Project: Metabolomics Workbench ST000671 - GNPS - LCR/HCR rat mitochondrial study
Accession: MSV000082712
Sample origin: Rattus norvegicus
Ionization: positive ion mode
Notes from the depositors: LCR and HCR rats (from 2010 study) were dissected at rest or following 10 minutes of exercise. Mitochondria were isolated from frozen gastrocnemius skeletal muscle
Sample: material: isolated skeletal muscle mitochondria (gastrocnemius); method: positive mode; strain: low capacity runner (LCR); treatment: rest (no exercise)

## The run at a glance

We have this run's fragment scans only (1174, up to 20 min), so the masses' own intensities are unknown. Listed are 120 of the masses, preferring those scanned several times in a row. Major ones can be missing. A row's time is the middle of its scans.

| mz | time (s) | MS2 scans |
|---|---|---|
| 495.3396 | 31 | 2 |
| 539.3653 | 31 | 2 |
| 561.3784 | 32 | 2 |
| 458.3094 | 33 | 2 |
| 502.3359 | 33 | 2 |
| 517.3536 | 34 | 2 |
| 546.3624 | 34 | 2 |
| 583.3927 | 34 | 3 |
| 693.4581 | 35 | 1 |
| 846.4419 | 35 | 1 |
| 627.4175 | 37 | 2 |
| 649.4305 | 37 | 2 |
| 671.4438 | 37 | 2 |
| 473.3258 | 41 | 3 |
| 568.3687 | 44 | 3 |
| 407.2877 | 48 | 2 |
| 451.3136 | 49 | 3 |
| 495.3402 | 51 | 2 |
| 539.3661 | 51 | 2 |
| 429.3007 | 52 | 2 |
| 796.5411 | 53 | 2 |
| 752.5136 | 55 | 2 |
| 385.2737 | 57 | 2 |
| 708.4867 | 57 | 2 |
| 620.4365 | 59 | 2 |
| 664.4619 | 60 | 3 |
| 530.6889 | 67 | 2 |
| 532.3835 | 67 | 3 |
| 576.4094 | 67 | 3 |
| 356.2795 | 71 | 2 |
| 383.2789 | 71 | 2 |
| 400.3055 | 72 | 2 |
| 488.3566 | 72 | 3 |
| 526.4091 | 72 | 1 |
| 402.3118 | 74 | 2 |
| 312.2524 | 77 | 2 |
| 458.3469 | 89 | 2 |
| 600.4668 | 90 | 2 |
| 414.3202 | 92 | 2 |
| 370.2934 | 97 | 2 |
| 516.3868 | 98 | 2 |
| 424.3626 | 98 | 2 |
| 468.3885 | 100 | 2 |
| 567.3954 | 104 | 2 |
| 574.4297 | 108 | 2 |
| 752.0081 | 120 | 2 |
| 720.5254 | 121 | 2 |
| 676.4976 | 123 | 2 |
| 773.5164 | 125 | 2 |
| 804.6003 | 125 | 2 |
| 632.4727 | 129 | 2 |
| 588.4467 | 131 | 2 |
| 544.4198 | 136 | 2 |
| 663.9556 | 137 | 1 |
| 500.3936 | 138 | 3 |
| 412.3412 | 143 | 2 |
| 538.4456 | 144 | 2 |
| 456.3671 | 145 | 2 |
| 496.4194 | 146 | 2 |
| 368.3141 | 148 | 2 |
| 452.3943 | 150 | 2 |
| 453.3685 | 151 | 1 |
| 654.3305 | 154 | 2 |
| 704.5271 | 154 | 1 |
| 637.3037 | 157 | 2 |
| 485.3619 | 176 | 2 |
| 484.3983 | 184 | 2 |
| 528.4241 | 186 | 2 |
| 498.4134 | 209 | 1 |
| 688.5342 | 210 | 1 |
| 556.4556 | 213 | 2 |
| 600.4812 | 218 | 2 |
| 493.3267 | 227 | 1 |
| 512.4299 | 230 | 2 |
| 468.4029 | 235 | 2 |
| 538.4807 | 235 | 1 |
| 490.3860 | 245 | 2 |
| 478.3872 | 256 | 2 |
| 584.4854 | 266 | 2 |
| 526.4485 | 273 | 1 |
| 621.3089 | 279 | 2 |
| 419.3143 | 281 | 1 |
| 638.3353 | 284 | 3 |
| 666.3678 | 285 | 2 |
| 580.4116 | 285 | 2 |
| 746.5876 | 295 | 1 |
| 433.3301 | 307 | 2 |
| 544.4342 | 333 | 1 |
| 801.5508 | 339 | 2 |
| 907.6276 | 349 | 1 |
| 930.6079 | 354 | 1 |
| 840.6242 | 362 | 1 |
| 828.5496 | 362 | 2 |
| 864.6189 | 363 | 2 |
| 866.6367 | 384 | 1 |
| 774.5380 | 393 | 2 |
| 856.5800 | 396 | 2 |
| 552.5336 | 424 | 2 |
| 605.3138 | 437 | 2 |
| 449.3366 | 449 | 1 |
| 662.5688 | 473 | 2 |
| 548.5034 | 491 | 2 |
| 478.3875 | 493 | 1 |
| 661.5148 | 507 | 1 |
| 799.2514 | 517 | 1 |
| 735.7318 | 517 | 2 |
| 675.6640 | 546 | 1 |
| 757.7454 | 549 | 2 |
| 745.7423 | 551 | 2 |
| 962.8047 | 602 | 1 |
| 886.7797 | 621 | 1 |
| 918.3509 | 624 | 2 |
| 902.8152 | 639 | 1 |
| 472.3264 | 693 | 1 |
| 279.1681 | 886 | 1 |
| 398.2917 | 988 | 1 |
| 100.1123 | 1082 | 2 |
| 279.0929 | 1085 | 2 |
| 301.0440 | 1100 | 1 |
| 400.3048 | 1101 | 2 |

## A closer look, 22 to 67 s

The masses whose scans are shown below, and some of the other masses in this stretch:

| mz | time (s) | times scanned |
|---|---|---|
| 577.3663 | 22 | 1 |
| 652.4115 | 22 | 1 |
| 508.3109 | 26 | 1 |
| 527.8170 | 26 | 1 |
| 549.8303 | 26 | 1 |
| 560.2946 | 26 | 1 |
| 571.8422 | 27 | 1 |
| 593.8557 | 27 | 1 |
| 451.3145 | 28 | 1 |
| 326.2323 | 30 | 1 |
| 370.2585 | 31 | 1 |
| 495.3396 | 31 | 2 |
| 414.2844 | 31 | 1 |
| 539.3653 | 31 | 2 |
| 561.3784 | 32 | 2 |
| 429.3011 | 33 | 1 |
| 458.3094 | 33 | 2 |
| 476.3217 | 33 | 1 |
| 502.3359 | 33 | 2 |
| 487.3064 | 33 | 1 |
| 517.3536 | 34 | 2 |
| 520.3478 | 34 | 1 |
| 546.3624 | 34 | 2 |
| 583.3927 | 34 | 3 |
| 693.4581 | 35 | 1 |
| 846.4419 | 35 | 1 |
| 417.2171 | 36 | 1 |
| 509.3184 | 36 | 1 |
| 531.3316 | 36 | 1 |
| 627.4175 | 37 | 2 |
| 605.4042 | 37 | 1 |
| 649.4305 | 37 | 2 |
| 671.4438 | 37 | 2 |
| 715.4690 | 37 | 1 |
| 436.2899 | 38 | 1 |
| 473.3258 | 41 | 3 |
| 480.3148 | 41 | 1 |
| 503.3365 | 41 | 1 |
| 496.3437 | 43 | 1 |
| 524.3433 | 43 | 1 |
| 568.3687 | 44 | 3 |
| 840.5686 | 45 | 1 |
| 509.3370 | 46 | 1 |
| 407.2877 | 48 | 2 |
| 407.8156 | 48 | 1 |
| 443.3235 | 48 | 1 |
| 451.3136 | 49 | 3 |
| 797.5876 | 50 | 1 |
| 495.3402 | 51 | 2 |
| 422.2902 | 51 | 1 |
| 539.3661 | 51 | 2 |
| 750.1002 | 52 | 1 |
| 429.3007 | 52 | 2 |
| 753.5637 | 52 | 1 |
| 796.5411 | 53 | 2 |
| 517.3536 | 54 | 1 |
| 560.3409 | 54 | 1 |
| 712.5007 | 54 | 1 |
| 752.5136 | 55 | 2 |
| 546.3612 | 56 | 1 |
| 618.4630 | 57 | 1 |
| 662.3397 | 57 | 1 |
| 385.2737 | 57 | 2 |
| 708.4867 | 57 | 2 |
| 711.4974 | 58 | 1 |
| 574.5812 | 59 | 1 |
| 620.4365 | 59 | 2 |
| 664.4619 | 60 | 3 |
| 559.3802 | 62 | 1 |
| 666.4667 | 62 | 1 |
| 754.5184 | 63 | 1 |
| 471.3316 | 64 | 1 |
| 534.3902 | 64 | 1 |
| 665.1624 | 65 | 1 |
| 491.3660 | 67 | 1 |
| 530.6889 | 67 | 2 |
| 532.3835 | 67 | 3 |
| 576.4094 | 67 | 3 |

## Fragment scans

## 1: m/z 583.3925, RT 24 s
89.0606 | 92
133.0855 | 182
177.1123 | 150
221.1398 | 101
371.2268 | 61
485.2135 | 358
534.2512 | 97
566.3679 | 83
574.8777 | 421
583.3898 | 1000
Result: Precursor loses NH3 to 566.3679. Fragments with one fitting formula: 89.0606 C4H9O2+. Commonly read as 89.0606 (polyethylene glycol unit), though other structures fit. Formula: undetermined. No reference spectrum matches.

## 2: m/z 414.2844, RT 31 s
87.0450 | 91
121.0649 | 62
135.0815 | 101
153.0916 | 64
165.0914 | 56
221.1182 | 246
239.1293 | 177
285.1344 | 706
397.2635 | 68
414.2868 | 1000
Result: Ion C22H40NO6+, likely [M+NH4]+ of C22H36O6; structure open. Estimated probability 0.85.
Ranked candidates for C22H36O6 [M+NH4]+: CC(C)(C)CC(C)(C)c1ccc(OCCOCCOCCOCC(=O)O)cc1 (in silico), p=11% | 2-[2-[2-[2-(4-octylphenoxy)ethoxy]ethoxy]ethoxy]acetic acid, CCCCCCCCc1ccc(OCCOCCOCCOCC(=O)O)cc1, p=8% | CCCCCC(C)(C)c1ccc(OCCOCCOCCOCC(=O)O)cc1, p=5% | none of these, p=76%
Peak assignments: 87.0450 C4H7O2+ | 121.0649 C8H9O+ | 135.0815 C9H11O+ | 153.0916 C9H13O2+ | 165.0914 C10H13O2+ | 221.1182 C13H17O3+ | 285.1344 C14H21O6+ (loss of C8H19N) | 414.2868 C22H40NO6+ precursor

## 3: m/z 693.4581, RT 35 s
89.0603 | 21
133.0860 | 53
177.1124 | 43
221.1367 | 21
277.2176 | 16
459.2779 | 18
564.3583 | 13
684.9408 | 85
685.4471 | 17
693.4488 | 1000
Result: Fragments with one fitting formula: 89.0603 C4H9O2+. Commonly read as 89.0603 (polyethylene glycol unit), though other structures fit. Formula: undetermined. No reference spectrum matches.

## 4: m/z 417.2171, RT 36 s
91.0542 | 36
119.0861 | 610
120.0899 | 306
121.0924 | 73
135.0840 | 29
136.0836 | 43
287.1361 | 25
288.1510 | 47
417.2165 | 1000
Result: Fragments with one fitting formula: 119.0861 C9H11+, 91.0542 C7H7+. Formula: undetermined. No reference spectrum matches.

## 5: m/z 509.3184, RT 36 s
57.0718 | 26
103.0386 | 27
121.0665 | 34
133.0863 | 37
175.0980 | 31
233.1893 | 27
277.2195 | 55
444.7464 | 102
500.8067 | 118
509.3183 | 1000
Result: Fragments with one fitting formula: 133.0863 C6H13O3+, 103.0386 C4H7O3+. Commonly read as 133.0863 (polyethylene glycol unit), though other structures fit. Formula: undetermined. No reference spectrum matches.

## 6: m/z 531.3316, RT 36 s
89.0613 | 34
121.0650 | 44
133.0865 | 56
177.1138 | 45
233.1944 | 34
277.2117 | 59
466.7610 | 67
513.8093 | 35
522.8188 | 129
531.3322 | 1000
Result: Fragments with one fitting formula: 133.0865 C6H13O3+, 121.0650 C8H9O+. Commonly read as 133.0865 (polyethylene glycol unit), though other structures fit. Formula: undetermined. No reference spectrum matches.

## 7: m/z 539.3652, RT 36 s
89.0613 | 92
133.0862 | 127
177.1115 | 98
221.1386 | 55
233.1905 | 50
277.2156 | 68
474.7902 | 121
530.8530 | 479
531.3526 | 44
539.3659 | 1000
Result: Fragments with one fitting formula: 133.0862 C6H13O3+. Commonly read as 133.0862 (polyethylene glycol unit), though other structures fit. Formula: undetermined. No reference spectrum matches.

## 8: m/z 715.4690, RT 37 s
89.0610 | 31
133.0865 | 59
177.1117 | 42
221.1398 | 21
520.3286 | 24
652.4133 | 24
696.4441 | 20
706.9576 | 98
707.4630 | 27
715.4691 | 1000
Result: Fragments with one fitting formula: 133.0865 C6H13O3+. Commonly read as 133.0865 (polyethylene glycol unit), though other structures fit. Formula: undetermined. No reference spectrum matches.

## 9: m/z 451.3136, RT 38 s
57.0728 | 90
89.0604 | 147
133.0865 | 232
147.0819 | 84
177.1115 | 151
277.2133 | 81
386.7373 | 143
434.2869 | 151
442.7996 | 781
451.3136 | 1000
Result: Fragments with one fitting formula: 133.0865 C6H13O3+, 89.0604 C4H9O2+. Commonly read as 133.0865 (polyethylene glycol unit), 89.0604 (polyethylene glycol unit), though other structures fit. Formula: undetermined. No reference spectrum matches.

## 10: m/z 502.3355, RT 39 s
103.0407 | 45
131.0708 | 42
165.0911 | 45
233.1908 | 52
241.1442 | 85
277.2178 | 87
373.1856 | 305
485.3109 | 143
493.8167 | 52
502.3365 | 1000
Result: Tentatively CC(C)(C)CC(C)(C)c1ccc(OCCOCCOCCOCCOCCOCC(=O)O)cc1 (C26H44O8, [M+NH4]+). Estimated probability 0.56.
Ranked candidates for C26H44O8 [M+NH4]+: CC(C)(C)CC(C)(C)c1ccc(OCCOCCOCCOCCOCCOCC(=O)O)cc1, p=56% | CCCCCCCCc1ccc(OCCOCCOCCOCCOCCOCC(=O)O)cc1, p=9% | CCCCCC(C)(C)c1ccc(OCCOCCOCCOCCOCCOCC(=O)O)cc1, p=8% | none of these, p=27%
Peak assignments: 131.0708 C6H11O3+ | 165.0911 C10H13O2+ | 233.1908 C16H25O+ | 241.1442 C13H21O4+ | 277.2178 C18H29O2+ | 373.1856 C18H29O8+ (loss of C8H19N) | 485.3109 C26H45O8+ (loss of NH3) | 502.3365 C26H48NO8+ precursor

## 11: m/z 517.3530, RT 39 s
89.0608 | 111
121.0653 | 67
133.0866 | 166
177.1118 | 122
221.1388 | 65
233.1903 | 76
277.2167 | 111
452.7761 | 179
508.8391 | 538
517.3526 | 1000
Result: Fragments with one fitting formula: 133.0866 C6H13O3+, 121.0653 C8H9O+. Commonly read as 133.0866 (polyethylene glycol unit), though other structures fit. Formula: undetermined. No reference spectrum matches.

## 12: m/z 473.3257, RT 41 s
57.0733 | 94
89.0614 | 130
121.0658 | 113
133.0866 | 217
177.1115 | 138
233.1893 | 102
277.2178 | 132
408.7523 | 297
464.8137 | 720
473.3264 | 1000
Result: Fragments with one fitting formula: 133.0866 C6H13O3+, 121.0658 C8H9O+. Commonly read as 133.0866 (polyethylene glycol unit), though other structures fit. Formula: undetermined. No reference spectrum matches.

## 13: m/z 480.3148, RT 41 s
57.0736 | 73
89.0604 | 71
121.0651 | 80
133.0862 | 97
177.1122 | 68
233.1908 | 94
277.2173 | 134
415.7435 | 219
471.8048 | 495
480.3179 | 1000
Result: Fragments with one fitting formula: 133.0862 C6H13O3+, 121.0651 C8H9O+, 89.0604 C4H9O2+. Commonly read as 133.0862 (polyethylene glycol unit), though other structures fit. Formula: undetermined. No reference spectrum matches.

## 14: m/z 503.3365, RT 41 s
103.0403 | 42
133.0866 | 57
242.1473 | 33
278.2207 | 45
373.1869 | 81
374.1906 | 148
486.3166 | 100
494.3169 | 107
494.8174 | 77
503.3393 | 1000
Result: Tentative composition C30H47O6+. The call may need more than this one scan.

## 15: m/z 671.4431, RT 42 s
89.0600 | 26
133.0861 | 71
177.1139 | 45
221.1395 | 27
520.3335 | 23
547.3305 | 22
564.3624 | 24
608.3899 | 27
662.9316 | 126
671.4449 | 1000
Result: Fragments with one fitting formula: 133.0861 C6H13O3+, 89.0600 C4H9O2+. Commonly read as 133.0861 (polyethylene glycol unit), 89.0600 (polyethylene glycol unit), though other structures fit. Formula: undetermined. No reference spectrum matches.

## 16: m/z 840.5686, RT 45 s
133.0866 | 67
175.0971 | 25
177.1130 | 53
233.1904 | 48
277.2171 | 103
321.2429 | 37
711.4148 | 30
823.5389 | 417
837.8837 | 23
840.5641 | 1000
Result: Tentatively Triton X-100.14, CC(C)(C)CC(C)(C)c1ccc(OCCOCCOCCOCCOCCOCCOCCOCCOCCOCCOCCOCCOCCOCCO)cc1 (C42H78O15, [M+NH4]+). Estimated probability 0.59.
Ranked candidates for C42H78O15 [M+NH4]+: Triton X-100.14, CC(C)(C)CC(C)(C)c1ccc(OCCOCCOCCOCCOCCOCCOCCOCCOCCOCCOCCOCCOCCOCCO)cc1, p=59% | CCCCCCCCc1ccc(OCCOCCOCCOCCOCCOCCOCCOCCOCCOCCOCCOCCOCCOCCO)cc1, p=6% | none of these, p=35%
Peak assignments: 133.0866 C6H13O3+ | 175.0971 C8H15O4+ | 177.1130 C8H17O4+ | 233.1904 C16H25O+ | 277.2171 C18H29O2+ | 321.2429 C20H33O3+ | 711.4148 C34H63O15+ (loss of C8H19N) | 823.5389 C42H79O15+ (loss of NH3) | 840.5641 C42H82NO15+ precursor

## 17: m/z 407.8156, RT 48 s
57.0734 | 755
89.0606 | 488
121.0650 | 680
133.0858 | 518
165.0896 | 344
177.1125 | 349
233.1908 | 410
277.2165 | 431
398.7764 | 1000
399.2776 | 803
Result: Fragments with one fitting formula: 121.0650 C8H9O+, 89.0606 C4H9O2+. Commonly read as 89.0606 (polyethylene glycol unit), though other structures fit. Formula: undetermined. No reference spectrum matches.

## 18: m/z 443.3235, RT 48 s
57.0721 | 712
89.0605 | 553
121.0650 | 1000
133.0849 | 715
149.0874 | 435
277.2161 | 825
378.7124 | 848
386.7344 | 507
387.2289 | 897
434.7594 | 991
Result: Fragments with one fitting formula: 121.0650 C8H9O+, 89.0605 C4H9O2+. Commonly read as 89.0605 (polyethylene glycol unit), though other structures fit. Formula: undetermined. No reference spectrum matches.

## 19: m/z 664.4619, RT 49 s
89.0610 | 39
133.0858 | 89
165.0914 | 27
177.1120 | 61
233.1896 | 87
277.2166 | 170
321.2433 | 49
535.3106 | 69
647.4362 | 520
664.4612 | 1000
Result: Tentatively Oxtoxynol-10, CC(C)(C)CC(C)(C)c1ccc(OCCOCCOCCOCCOCCOCCOCCOCCOCCOCCO)cc1 (C34H62O11, [M+NH4]+). Estimated probability 0.59.
Ranked candidates for C34H62O11 [M+NH4]+: Oxtoxynol-10, CC(C)(C)CC(C)(C)c1ccc(OCCOCCOCCOCCOCCOCCOCCOCCOCCOCCO)cc1, p=59% | CCCCCCCCc1ccc(OCCOCCOCCOCCOCCOCCOCCOCCOCCOCCO)cc1, p=6% | CCCCCC(C)(C)c1ccc(OCCOCCOCCOCCOCCOCCOCCOCCOCCOCCO)cc1, p=4% | CC(C)(C)c1ccc(OCCOCCOCCOCCOCCOCCOCCOCCOCCOCCO)c(C(C)(C)C)c1, p=3% | none of these, p=28%
Peak assignments: 133.0858 C6H13O3+ | 165.0914 C10H13O2+ | 177.1120 C8H17O4+ | 233.1896 C16H25O+ | 277.2166 C18H29O2+ | 321.2433 C20H33O3+ | 535.3106 C26H47O11+ (loss of C8H19N) | 647.4362 C34H63O11+ (loss of NH3) | 664.4612 C34H66NO11+ precursor

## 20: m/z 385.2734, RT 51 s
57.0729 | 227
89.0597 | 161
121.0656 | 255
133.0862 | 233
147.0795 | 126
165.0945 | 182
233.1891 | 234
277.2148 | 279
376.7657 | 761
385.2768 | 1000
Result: Fragments with one fitting formula: 133.0862 C6H13O3+, 121.0656 C8H9O+, 89.0597 C4H9O2+. Commonly read as 133.0862 (polyethylene glycol unit), 89.0597 (polyethylene glycol unit), though other structures fit. Formula: undetermined. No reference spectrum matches.

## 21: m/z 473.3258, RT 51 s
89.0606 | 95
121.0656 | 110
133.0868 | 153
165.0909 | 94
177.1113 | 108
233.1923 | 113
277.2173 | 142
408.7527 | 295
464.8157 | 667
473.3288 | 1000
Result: Fragments with one fitting formula: 133.0868 C6H13O3+, 121.0656 C8H9O+, 89.0606 C4H9O2+. Commonly read as 133.0868 (polyethylene glycol unit), though other structures fit. Formula: undetermined. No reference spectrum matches.

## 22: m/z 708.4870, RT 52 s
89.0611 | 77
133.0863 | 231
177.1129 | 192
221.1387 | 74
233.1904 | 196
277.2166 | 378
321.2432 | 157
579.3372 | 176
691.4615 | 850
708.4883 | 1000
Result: Tentatively Octoxynol-11, CC(C)(C)CC(C)(C)c1ccc(OCCOCCOCCOCCOCCOCCOCCOCCOCCOCCOCCO)cc1 (C36H66O12, [M+NH4]+). Estimated probability 0.56.
Ranked candidates for C36H66O12 [M+NH4]+: Octoxynol-11, CC(C)(C)CC(C)(C)c1ccc(OCCOCCOCCOCCOCCOCCOCCOCCOCCOCCOCCO)cc1, p=56% | CCCCCCCCc1ccc(OCCOCCOCCOCCOCCOCCOCCOCCOCCOCCOCCO)cc1, p=8% | none of these, p=36%
Peak assignments: 133.0863 C6H13O3+ | 177.1129 C8H17O4+ | 221.1387 C10H21O5+ | 233.1904 C16H25O+ | 277.2166 C18H29O2+ | 321.2432 C20H33O3+ | 579.3372 C28H51O12+ (loss of C8H19N) | 691.4615 C36H67O12+ (loss of NH3) | 708.4883 C36H70NO12+ precursor

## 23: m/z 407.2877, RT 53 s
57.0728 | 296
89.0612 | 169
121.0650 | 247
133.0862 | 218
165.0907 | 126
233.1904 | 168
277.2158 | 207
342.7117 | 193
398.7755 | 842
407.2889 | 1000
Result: Fragments with one fitting formula: 133.0862 C6H13O3+, 121.0650 C8H9O+. Commonly read as 133.0862 (polyethylene glycol unit), though other structures fit. Formula: undetermined. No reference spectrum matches.

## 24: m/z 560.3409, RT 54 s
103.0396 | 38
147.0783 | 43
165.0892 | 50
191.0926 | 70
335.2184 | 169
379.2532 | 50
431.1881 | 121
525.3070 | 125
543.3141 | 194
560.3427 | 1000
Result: Precursor loses H2O + NH3 to 525.3070. Fragments with one fitting formula: 103.0396 C4H7O3+. Formula: undetermined. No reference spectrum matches.

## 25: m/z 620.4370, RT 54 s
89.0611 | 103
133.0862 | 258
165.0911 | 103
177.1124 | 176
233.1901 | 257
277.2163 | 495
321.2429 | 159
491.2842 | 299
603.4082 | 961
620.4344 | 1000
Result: Tentatively Igepal CA, CC(C)(C)CC(C)(C)c1ccc(OCCOCCOCCOCCOCCOCCOCCOCCOCCO)cc1 (C32H58O10, [M+NH4]+). Estimated probability 0.56. Class: Benzene and substituted derivatives.
Ranked candidates for C32H58O10 [M+NH4]+: Igepal CA, CC(C)(C)CC(C)(C)c1ccc(OCCOCCOCCOCCOCCOCCOCCOCCOCCO)cc1, p=56% | CCCCCCCCc1ccc(OCCOCCOCCOCCOCCOCCOCCOCCOCCO)cc1, p=13% | none of these, p=31%
Peak assignments: 133.0862 C6H13O3+ | 165.0911 C10H13O2+ | 177.1124 C8H17O4+ | 233.1901 C16H25O+ | 277.2163 C18H29O2+ | 321.2429 C20H33O3+ | 491.2842 C24H43O10+ (loss of C8H19N) | 603.4082 C32H59O10+ (loss of NH3) | 620.4344 C32H62NO10+ precursor

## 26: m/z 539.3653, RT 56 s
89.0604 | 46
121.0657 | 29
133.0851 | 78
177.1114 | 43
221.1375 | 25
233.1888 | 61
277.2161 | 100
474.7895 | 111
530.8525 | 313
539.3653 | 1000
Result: Fragments with one fitting formula: 121.0657 C8H9O+, 89.0604 C4H9O2+. Formula: undetermined. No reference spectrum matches.

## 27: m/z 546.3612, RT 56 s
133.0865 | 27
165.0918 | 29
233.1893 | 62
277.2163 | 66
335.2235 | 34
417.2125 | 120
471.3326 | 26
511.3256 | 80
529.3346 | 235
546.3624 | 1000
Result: Ion C28H52NO9+, likely [M+NH4]+ of C28H48O9; structure open. Estimated probability 0.91.
Ranked candidates for C28H48O9 [M+NH4]+: CC(C)(C)CC(C)(C)c1ccc(OCCOCCOCCOCCOCCOCCOCC(=O)O)cc1 (in silico), p=19% | CCCCCCCCc1ccc(OCCOCCOCCOCCOCCOCCOCC(=O)O)cc1, p=10% | none of these, p=71%
Peak assignments: 133.0865 C6H13O3+ | 165.0918 C10H13O2+ | 233.1893 C16H25O+ | 277.2163 C18H29O2+ | 417.2125 C20H33O9+ (loss of C8H19N) | 471.3326 C26H47O7+ (loss of C2H5NO2) | 511.3256 C28H47O8+ (loss of H2O + NH3) | 546.3624 C28H52NO9+ precursor

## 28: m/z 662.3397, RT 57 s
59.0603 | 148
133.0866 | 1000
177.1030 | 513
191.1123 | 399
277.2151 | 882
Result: Fragments with one fitting formula: 133.0866 C6H13O3+, 59.0603 C2H7N2+. Commonly read as 133.0866 (polyethylene glycol unit), though other structures fit. Formula: undetermined. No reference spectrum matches.

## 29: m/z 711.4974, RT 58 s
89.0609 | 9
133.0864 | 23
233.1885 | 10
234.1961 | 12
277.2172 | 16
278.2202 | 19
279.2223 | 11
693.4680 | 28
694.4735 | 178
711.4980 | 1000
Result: Precursor loses NH3 to 694.4735. Fragments with one fitting formula: 133.0864 C6H13O3+. Formula: undetermined. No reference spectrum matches.

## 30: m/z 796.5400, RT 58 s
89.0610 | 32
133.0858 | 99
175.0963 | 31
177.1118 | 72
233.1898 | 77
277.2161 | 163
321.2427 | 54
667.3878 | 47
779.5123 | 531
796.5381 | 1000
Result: Tentatively Triton X-100.13, CC(C)(C)CC(C)(C)c1ccc(OCCOCCOCCOCCOCCOCCOCCOCCOCCOCCOCCOCCOCCO)cc1 (C40H74O14, [M+NH4]+). Estimated probability 0.66.
Ranked candidates for C40H74O14 [M+NH4]+: Triton X-100.13, CC(C)(C)CC(C)(C)c1ccc(OCCOCCOCCOCCOCCOCCOCCOCCOCCOCCOCCOCCOCCO)cc1, p=66% | none of these, p=34%
Peak assignments: 133.0858 C6H13O3+ | 175.0963 C8H15O4+ | 177.1118 C8H17O4+ | 233.1898 C16H25O+ | 277.2161 C18H29O2+ | 321.2427 C20H33O3+ | 667.3878 C32H59O14+ (loss of C8H19N) | 779.5123 C40H75O14+ (loss of NH3) | 796.5381 C40H78NO14+ precursor

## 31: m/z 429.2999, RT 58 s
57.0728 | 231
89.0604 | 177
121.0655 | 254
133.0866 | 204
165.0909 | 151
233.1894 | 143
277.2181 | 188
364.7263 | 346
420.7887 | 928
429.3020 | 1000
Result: Fragments with one fitting formula: 133.0866 C6H13O3+, 121.0655 C8H9O+, 89.0604 C4H9O2+. Commonly read as 133.0866 (polyethylene glycol unit), 89.0604 (polyethylene glycol unit), though other structures fit. Formula: undetermined. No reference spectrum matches.

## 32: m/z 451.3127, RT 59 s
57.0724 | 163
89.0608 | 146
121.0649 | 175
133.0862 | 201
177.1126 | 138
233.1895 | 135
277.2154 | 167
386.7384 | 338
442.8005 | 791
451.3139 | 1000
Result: Fragments with one fitting formula: 133.0862 C6H13O3+, 121.0649 C8H9O+. Commonly read as 133.0862 (polyethylene glycol unit), though other structures fit. Formula: undetermined. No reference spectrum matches.

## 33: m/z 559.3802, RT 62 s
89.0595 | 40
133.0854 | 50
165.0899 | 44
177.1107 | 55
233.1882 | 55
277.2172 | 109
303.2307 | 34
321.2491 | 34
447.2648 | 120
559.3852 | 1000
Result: Tentative composition C30H55O9+. This ion alone may not settle the call.

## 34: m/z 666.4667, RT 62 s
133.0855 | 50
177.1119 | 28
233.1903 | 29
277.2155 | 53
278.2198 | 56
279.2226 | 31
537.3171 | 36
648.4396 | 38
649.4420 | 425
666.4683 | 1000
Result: Tentative composition C34H66NO11+. What was isolated is the M+2 isotope of that ion. Estimated probability 0.77.

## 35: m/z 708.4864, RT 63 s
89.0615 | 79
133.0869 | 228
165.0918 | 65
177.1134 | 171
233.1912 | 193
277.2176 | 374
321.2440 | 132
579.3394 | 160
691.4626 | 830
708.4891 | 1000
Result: Tentatively Octoxynol-11, CC(C)(C)CC(C)(C)c1ccc(OCCOCCOCCOCCOCCOCCOCCOCCOCCOCCOCCO)cc1 (C36H66O12, [M+NH4]+). Estimated probability 0.56.
Ranked candidates for C36H66O12 [M+NH4]+: Octoxynol-11, CC(C)(C)CC(C)(C)c1ccc(OCCOCCOCCOCCOCCOCCOCCOCCOCCOCCOCCO)cc1, p=56% | CCCCCCCCc1ccc(OCCOCCOCCOCCOCCOCCOCCOCCOCCOCCOCCO)cc1, p=8% | none of these, p=36%
Peak assignments: 133.0869 C6H13O3+ | 165.0918 C10H13O2+ | 233.1912 C16H25O+ | 277.2176 C18H29O2+ | 321.2440 C20H33O3+ | 579.3394 C28H51O12+ (loss of C8H19N) | 691.4626 C36H67O12+ (loss of NH3) | 708.4891 C36H70NO12+ precursor

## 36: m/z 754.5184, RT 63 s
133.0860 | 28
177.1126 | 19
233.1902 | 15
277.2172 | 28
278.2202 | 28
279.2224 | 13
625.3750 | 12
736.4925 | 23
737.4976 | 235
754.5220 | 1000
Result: Precursor loses NH3 to 737.4976. Formula: undetermined. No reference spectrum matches.

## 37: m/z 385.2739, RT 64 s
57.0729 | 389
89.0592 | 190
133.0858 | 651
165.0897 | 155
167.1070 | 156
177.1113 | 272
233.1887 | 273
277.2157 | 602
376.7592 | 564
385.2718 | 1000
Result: Fragments with one fitting formula: 89.0592 C4H9O2+. Commonly read as 89.0592 (polyethylene glycol unit), though other structures fit. Formula: undetermined. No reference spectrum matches.

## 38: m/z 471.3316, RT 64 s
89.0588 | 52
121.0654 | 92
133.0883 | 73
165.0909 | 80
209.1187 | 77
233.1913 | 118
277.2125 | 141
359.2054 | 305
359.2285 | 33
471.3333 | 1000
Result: Tentative composition C26H47O7+. This scan alone may not settle the call. Estimated probability 0.64.
Ranked candidates for C26H46O7 [M+H]+: CC(C)(C)CC(C)(C)c1ccc(OCCOCCOCCOCCOCCOCCO)cc1, p=21% | CCCCCCCCc1ccc(OCCOCCOCCOCCOCCOCCO)cc1, p=8% | CCCCCCCCOCCOCCOCCOCCOCCOCCOc1ccccc1, p=4% | none of these, p=67%
Peak assignments: 121.0654 C8H9O+ | 165.0909 C10H13O2+ | 233.1913 C16H25O+ | 359.2054 C18H31O7+ (loss of C8H16) | 471.3333 C26H47O7+ precursor

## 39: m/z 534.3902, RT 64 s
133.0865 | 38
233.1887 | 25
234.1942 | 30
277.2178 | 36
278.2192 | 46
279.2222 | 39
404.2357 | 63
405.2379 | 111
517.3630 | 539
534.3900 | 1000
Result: Tentative composition C28H54NO8+. What was isolated is the M+2 isotope of that ion. Estimated probability 0.85.

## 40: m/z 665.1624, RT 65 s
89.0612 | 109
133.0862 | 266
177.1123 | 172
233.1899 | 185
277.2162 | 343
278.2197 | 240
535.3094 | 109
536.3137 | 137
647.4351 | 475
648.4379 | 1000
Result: Fragments with one fitting formula: 133.0862 C6H13O3+. Commonly read as 133.0862 (polyethylene glycol unit), though other structures fit. Formula: undetermined. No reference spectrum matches.

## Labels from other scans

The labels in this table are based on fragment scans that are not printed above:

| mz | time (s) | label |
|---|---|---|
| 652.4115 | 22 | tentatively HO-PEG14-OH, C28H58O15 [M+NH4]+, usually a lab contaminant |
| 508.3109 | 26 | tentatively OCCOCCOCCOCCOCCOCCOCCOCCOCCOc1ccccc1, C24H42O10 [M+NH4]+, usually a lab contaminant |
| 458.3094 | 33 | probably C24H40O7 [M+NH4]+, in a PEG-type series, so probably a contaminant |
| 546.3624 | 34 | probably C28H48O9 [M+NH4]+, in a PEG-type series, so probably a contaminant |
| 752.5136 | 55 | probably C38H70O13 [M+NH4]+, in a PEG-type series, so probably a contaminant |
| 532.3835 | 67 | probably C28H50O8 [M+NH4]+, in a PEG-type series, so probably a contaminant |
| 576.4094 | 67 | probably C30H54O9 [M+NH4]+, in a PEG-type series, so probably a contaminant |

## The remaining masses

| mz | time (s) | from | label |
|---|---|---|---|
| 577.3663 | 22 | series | likely an ethoxylated polymer, in a series with steps of C2H4O |
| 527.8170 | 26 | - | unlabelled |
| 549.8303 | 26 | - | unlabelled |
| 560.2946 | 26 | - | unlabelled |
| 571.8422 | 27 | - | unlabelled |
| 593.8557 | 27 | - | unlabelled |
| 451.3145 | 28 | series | likely an ethoxylated polymer, in a series with steps of C2H4O |
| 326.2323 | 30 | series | likely an ethoxylated polymer, in a series with steps of C2H4O |
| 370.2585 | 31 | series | likely an ethoxylated polymer, in a series with steps of C2H4O |
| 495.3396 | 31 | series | likely an ethoxylated polymer, in a series with steps of C2H4O |
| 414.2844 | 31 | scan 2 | probably C22H36O6 [M+NH4]+, in a PEG-type series, so probably a contaminant |
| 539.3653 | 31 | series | likely an ethoxylated polymer, in a series with steps of C2H4O |
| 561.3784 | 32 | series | likely an ethoxylated polymer, in a series with steps of C2H4O |
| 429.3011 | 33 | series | likely an ethoxylated polymer, in a series with steps of C2H4O |
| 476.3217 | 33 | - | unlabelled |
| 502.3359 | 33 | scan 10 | tentatively CC(C)(C)CC(C)(C)c1ccc(OCCOCCOCCOCCOCCOCC(=O)O)cc1, C26H44O8 [M+NH4]+, usually a lab contaminant |
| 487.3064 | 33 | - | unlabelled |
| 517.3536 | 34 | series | likely an ethoxylated polymer, in a series with steps of C2H4O |
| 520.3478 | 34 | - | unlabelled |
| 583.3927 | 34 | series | likely an ethoxylated polymer, in a series with steps of C2H4O |
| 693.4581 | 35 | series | likely an ethoxylated polymer, in a series with steps of C2H4O |
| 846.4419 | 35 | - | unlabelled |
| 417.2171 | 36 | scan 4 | unlabelled |
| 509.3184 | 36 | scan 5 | unlabelled |
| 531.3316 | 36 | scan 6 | unlabelled |
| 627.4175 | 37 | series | likely an ethoxylated polymer, in a series with steps of C2H4O |
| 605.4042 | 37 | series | likely an ethoxylated polymer, in a series with steps of C2H4O |
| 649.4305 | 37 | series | likely an ethoxylated polymer, in a series with steps of C2H4O |
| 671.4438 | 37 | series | likely an ethoxylated polymer, in a series with steps of C2H4O |
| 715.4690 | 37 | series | likely an ethoxylated polymer, in a series with steps of C2H4O |
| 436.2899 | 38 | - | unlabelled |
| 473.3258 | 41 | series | likely an ethoxylated polymer, in a series with steps of C2H4O |
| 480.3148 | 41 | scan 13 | unlabelled |
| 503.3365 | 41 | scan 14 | tentatively C30H47O6+ |
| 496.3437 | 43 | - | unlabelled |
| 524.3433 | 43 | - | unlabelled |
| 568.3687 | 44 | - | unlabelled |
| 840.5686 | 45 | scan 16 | tentatively Triton X-100.14, C42H78O15 [M+NH4]+, usually a lab contaminant |
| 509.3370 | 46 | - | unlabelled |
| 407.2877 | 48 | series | likely an ethoxylated polymer, in a series with steps of C2H4O |
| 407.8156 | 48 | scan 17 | unlabelled |
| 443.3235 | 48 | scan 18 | unlabelled |
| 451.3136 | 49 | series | likely an ethoxylated polymer, in a series with steps of C2H4O |
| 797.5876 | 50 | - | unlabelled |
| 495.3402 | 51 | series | likely an ethoxylated polymer, in a series with steps of C2H4O |
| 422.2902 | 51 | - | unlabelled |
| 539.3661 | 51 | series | likely an ethoxylated polymer, in a series with steps of C2H4O |
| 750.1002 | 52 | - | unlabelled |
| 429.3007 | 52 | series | likely an ethoxylated polymer, in a series with steps of C2H4O |
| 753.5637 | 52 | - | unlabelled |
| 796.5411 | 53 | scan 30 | tentatively Triton X-100.13, C40H74O14 [M+NH4]+, usually a lab contaminant |
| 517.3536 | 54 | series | likely an ethoxylated polymer, in a series with steps of C2H4O |
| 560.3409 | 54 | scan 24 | unlabelled |
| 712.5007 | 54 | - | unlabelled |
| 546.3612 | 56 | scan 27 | probably C28H48O9 [M+NH4]+, in a PEG-type series, so probably a contaminant |
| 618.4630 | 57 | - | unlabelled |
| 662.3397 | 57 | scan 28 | unlabelled |
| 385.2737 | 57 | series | likely an ethoxylated polymer, in a series with steps of C2H4O |
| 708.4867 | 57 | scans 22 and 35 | tentatively Octoxynol-11, C36H66O12 [M+NH4]+, usually a lab contaminant |
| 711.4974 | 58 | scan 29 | unlabelled |
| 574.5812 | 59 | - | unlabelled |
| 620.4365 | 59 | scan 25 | tentatively Igepal CA, C32H58O10 [M+NH4]+, usually a lab contaminant |
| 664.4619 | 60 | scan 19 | tentatively Oxtoxynol-10, C34H62O11 [M+NH4]+, usually a lab contaminant |
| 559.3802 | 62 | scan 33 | tentatively C30H55O9+ |
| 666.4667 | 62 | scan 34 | perhaps an isotope peak of C34H66NO11+ |
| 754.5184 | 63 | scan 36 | unlabelled |
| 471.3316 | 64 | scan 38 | tentatively C26H47O7+ |
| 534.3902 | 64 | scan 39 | perhaps an isotope peak of C28H54NO8+, in a PEG-type series, so probably a contaminant |
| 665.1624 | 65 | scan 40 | unlabelled |
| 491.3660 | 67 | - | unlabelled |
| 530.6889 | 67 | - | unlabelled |